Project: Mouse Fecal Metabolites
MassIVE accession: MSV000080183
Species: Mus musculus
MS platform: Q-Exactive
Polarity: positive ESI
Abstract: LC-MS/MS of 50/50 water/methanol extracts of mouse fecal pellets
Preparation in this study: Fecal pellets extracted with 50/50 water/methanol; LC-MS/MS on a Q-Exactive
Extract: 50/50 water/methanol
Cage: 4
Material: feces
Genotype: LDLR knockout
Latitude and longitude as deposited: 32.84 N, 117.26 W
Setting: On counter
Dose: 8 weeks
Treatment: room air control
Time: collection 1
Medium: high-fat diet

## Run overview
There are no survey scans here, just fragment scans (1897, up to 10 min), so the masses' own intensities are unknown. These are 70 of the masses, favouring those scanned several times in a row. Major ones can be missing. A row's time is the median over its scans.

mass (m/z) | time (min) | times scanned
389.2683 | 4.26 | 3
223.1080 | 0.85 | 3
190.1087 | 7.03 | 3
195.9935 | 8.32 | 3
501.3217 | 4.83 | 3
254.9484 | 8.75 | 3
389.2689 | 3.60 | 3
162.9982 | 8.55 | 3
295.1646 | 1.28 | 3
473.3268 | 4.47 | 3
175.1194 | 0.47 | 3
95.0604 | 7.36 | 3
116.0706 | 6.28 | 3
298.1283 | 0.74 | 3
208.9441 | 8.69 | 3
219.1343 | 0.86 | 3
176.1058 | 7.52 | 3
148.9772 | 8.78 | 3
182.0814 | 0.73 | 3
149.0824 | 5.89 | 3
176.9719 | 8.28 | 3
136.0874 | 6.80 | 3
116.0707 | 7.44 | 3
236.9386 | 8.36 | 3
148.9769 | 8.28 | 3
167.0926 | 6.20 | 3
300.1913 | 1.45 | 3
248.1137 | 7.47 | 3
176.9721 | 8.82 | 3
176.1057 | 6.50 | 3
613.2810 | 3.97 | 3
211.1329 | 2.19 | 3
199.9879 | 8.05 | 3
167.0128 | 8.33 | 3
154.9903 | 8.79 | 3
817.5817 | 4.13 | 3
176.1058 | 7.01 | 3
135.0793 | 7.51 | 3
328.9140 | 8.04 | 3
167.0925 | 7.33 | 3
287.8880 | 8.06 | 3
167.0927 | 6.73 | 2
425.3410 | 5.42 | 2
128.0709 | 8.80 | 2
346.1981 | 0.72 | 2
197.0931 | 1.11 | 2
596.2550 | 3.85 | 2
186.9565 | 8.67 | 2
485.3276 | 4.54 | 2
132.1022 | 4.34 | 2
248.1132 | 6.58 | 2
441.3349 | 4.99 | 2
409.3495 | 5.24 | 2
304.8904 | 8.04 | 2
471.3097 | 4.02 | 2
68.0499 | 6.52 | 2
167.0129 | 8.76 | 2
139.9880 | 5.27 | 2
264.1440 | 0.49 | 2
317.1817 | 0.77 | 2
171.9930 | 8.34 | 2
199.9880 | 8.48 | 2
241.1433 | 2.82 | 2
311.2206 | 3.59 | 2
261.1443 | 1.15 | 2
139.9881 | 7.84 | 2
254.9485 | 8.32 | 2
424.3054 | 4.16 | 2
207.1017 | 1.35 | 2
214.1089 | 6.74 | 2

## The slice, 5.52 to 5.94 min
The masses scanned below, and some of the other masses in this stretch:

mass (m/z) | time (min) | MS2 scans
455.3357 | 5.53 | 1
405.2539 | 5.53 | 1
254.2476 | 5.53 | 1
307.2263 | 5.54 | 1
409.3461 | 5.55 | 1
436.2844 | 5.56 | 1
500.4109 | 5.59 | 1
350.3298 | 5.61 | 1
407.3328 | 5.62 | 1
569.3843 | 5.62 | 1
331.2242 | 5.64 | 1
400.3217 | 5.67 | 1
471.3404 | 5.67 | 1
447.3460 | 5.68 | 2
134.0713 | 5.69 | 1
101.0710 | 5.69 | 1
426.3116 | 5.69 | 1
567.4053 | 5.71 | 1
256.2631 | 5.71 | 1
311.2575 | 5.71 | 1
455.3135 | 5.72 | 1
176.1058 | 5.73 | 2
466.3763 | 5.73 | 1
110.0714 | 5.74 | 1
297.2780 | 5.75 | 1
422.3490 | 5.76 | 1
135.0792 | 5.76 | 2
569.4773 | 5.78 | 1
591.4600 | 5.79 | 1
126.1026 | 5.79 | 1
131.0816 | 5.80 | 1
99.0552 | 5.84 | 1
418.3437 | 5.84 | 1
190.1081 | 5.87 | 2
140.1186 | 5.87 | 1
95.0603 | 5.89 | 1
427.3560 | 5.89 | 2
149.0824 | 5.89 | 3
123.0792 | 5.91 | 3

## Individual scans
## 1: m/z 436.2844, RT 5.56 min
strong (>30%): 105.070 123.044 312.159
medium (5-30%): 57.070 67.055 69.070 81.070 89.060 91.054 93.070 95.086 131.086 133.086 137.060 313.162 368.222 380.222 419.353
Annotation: C28H38NO3+; most likely C28H37NO3 as [M+H]+. No structure assigned. Confidence 0.79.
Assigned peaks:
- 57.070: C4H9+
- 67.055: C5H7+
- 69.070: C5H9+
- 81.070: C6H9+
- 91.054: C7H7+
- 93.070: C7H9+
- 95.086: C7H11+
- 105.070: C8H9+
- 123.044: C7H7O2+
- 131.086: C10H11+
- 137.060: C8H9O2+
- 312.159: C19H22NO3+ (C9H16 lost)
- 368.222: C23H30NO3+ (C5H8 lost)
- 380.222: C24H30NO3+ (C4H8 lost)

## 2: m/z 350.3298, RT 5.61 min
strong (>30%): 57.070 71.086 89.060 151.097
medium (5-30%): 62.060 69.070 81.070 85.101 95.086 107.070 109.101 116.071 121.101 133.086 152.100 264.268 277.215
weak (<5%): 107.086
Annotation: Tentatively 2-[2-(2-tridecoxyethoxy)ethoxy]ethanol, CCCCCCCCCCCCCOCCOCCOCCO or a related isomer (C19H40O4, [M+NH4]+). Confidence 0.56. Likely class: Organooxygen compounds.
Assigned peaks:
- 57.070: C4H9+
- 69.070: C5H9+
- 71.086: C5H11+
- 81.070: C6H9+
- 85.101: C6H13+
- 95.086: C7H11+
- 107.070: C4H11O3+
- 107.086: C8H11+
- 109.101: C8H13+
- 151.097: C6H15O4+ (C13H29N lost)
- 264.268: C18H34N+

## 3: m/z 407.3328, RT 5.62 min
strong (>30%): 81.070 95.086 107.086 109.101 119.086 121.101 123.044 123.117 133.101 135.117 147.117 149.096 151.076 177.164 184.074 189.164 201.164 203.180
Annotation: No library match. No formula scored well. By mass alone: 147.117 C11H15+, 135.117 C10H15+, 133.101 C10H13+, 123.117 C9H15+, 119.086 C9H11+, 109.101 C8H13+, 107.086 C8H11+, 95.086 C7H11+, 81.070 C6H9+.

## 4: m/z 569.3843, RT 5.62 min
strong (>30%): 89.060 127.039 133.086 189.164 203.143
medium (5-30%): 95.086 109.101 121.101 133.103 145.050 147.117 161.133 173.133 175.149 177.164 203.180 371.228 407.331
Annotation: Tentative composition C35H53O6+. Confidence 0.74.
Assigned peaks:
- 95.086: C7H11+
- 109.101: C8H13+
- 127.039: C6H7O3+
- 145.050: C6H9O4+
- 147.117: C11H15+
- 161.133: C12H17+
- 173.133: C13H17+
- 175.149: C13H19+
- 177.164: C13H21+
- 189.164: C14H21+
- 203.143: C14H19O+
- 203.180: C15H23+
- 407.331: C29H43O+ (C6H10O5 lost)

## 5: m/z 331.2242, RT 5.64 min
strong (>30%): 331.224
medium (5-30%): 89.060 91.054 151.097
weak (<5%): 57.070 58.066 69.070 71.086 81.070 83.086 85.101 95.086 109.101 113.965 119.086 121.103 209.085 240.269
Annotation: Tentative composition C21H31O3+. Confidence 0.54.
Assigned peaks:
- 57.070: C4H9+
- 69.070: C5H9+
- 71.086: C5H11+
- 81.070: C6H9+
- 83.086: C6H11+
- 85.101: C6H13+
- 91.054: C7H7+
- 95.086: C7H11+
- 109.101: C8H13+
- 119.086: C9H11+
- 331.224: C21H31O3+ precursor

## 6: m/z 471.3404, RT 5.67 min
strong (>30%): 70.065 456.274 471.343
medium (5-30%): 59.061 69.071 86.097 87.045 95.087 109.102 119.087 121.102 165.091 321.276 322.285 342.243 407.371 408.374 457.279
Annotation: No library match. No formula scored well. By mass alone: 119.087 C9H11+, 109.102 C8H13+, 95.087 C7H11+, 87.045 C4H7O2+, 86.097 C5H12N+, 70.065 C4H8N+, 69.071 C5H9+, 59.061 C2H7N2+. Possible markers: 86.097 (leucine or isoleucine immonium), 70.065 (proline immonium).

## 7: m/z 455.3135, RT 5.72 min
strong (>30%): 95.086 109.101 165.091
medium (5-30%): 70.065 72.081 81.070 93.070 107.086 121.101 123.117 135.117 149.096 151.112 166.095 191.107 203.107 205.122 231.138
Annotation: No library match. No formula scored well. By mass alone: 135.117 C10H15+, 123.117 C9H15+, 109.101 C8H13+, 107.086 C8H11+, 95.086 C7H11+, 93.070 C7H9+, 81.070 C6H9+, 72.081 C4H10N+, 70.065 C4H8N+. Possible markers: 70.065 (proline immonium).

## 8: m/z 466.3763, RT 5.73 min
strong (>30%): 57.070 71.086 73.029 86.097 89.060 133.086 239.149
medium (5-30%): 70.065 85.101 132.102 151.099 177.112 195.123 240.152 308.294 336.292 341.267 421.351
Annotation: Tentative composition C24H52NO7+. This scan alone may not settle the call. Confidence 0.80.
Assigned peaks:
- 57.070: C4H9+
- 71.086: C5H11+
- 73.029: C3H5O2+
- 85.101: C6H13+
- 195.123: C8H19O5+
- 239.149: C10H23O6+
- 336.292: C21H38NO2+
- 421.351: C23H49O6+ (CH3NO lost)

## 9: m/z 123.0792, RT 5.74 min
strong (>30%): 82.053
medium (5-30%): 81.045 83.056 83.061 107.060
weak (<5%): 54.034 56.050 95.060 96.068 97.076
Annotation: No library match. No formula scored well. By mass alone: 83.061 C4H7N2+, 81.045 C4H5N2+.

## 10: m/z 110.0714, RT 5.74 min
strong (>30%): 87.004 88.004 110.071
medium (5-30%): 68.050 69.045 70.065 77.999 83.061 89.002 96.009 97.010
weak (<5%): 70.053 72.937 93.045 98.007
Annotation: Composition C5H8N3+; not identified further. This scan alone may not settle the call. Some main peaks are unassigned, so the spectrum may be mixed.

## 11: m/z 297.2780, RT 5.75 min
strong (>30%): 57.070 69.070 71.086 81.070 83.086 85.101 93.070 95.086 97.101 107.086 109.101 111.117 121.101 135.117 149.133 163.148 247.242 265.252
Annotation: C19H37O2+; most likely C19H36O2 as [M+H]+. No structure assigned. Confidence 0.82. Likely class: Fatty Acyls.
Assigned peaks:
- 57.070: C4H9+
- 69.070: C5H9+
- 71.086: C5H11+
- 81.070: C6H9+
- 83.086: C6H11+
- 85.101: C6H13+
- 93.070: C7H9+
- 95.086: C7H11+
- 97.101: C7H13+
- 107.086: C8H11+
- 109.101: C8H13+ (C11H24O2 lost)
- 111.117: C8H15+ (C11H22O2 lost)
- 135.117: C10H15+
- 149.133: C11H17+
- 163.148: C12H19+
- 247.242: C18H31+
- 265.252: C18H33O+ (CH4O lost)

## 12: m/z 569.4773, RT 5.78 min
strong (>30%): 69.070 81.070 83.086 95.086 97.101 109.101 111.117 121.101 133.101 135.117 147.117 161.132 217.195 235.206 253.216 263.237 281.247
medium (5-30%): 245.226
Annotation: C34H65O6+; most likely C34H64O6 as [M+H]+. No structure assigned. Confidence 0.85.
Assigned peaks:
- 69.070: C5H9+
- 81.070: C6H9+
- 83.086: C6H11+
- 95.086: C7H11+
- 97.101: C7H13+
- 109.101: C8H13+
- 111.117: C8H15+
- 133.101: C10H13+
- 135.117: C10H15+
- 147.117: C11H15+
- 161.132: C12H17+
- 217.195: C16H25+
- 235.206: C16H27O+
- 245.226: C18H29+
- 253.216: C16H29O2+
- 263.237: C18H31O+
- 281.247: C18H33O2+

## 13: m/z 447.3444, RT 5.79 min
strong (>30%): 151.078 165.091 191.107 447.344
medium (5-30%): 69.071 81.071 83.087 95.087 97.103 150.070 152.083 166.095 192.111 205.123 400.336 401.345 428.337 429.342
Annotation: Tentative composition C28H47O4+. This scan alone may not settle the call.

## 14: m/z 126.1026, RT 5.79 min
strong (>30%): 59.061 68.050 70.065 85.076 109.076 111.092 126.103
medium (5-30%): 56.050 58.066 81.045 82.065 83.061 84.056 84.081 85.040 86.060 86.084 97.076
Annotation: Composition C6H12N3+; not identified further. Confidence 1.00.
Assigned peaks:
- 56.050: C3H6N+ (C3H6N2 lost)
- 58.066: C3H8N+ (C3H4N2 lost)
- 59.061: C2H7N2+ (C4H5N lost)
- 68.050: C4H6N+ (C2H6N2 lost)
- 70.065: C4H8N+ (C2H4N2 lost)
- 81.045: C4H5N2+ (C2H7N lost)
- 82.065: C5H8N+ (CH4N2 lost)
- 83.061: C4H7N2+ (C2H5N lost)
- 84.056: C3H6N3+ (C3H6 lost)
- 84.081: C5H10N+ (CH2N2 lost)
- 85.076: C4H9N2+ (C2H3N lost)
- 97.076: C5H9N2+ (CH3N lost)
- 109.076: C6H9N2+ (NH3 lost)
- 126.103: C6H12N3+ precursor

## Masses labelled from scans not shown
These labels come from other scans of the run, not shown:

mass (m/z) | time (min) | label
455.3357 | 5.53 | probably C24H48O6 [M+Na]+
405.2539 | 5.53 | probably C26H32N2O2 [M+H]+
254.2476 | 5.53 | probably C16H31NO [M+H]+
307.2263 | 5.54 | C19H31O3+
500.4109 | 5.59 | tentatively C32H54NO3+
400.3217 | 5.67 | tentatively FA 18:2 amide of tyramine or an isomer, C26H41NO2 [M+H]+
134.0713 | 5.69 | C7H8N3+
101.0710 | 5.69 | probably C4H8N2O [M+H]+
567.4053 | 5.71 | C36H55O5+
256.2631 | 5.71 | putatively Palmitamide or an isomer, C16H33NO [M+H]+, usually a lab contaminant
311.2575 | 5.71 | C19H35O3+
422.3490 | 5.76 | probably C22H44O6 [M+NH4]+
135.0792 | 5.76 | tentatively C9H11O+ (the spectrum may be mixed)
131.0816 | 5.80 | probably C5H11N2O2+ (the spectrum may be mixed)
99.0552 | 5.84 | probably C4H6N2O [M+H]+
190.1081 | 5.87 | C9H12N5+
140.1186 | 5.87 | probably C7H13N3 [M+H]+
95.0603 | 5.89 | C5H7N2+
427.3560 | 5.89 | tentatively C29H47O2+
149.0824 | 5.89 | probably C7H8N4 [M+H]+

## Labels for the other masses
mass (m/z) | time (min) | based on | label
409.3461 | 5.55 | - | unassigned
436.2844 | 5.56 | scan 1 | probably C28H37NO3 [M+H]+
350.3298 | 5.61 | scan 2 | tentatively 2-[2-(2-tridecoxyethoxy)ethoxy]ethanol or an isomer, C19H40O4 [M+NH4]+, usually a lab contaminant
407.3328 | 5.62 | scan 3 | unassigned
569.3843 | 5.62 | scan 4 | tentatively C35H53O6+
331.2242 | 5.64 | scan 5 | tentatively C21H31O3+
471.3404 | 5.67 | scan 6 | unassigned
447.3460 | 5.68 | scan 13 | tentatively C28H47O4+
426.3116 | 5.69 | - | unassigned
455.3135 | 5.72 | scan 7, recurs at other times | unassigned (perhaps background, or a peak's tail)
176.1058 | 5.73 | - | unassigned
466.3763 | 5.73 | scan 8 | tentatively C24H52NO7+
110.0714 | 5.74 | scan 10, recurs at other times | probably C5H8N3+ (the spectrum may be mixed) (perhaps background, or a peak's tail)
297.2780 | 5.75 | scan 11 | probably C19H36O2 [M+H]+
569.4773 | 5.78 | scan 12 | probably C34H64O6 [M+H]+
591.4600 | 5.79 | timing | probably [M+Na]+ of the molecule that gives 569.4773 (C34H64O6)
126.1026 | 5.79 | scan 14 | C6H12N3+
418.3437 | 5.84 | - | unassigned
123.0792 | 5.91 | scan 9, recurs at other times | unassigned (perhaps background, or a peak's tail)

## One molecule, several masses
- At 5.78 min, 2 masses probably come from one molecule, C34H64O6: 569.4773 [M+H]+ and 591.4600 [M+Na]+.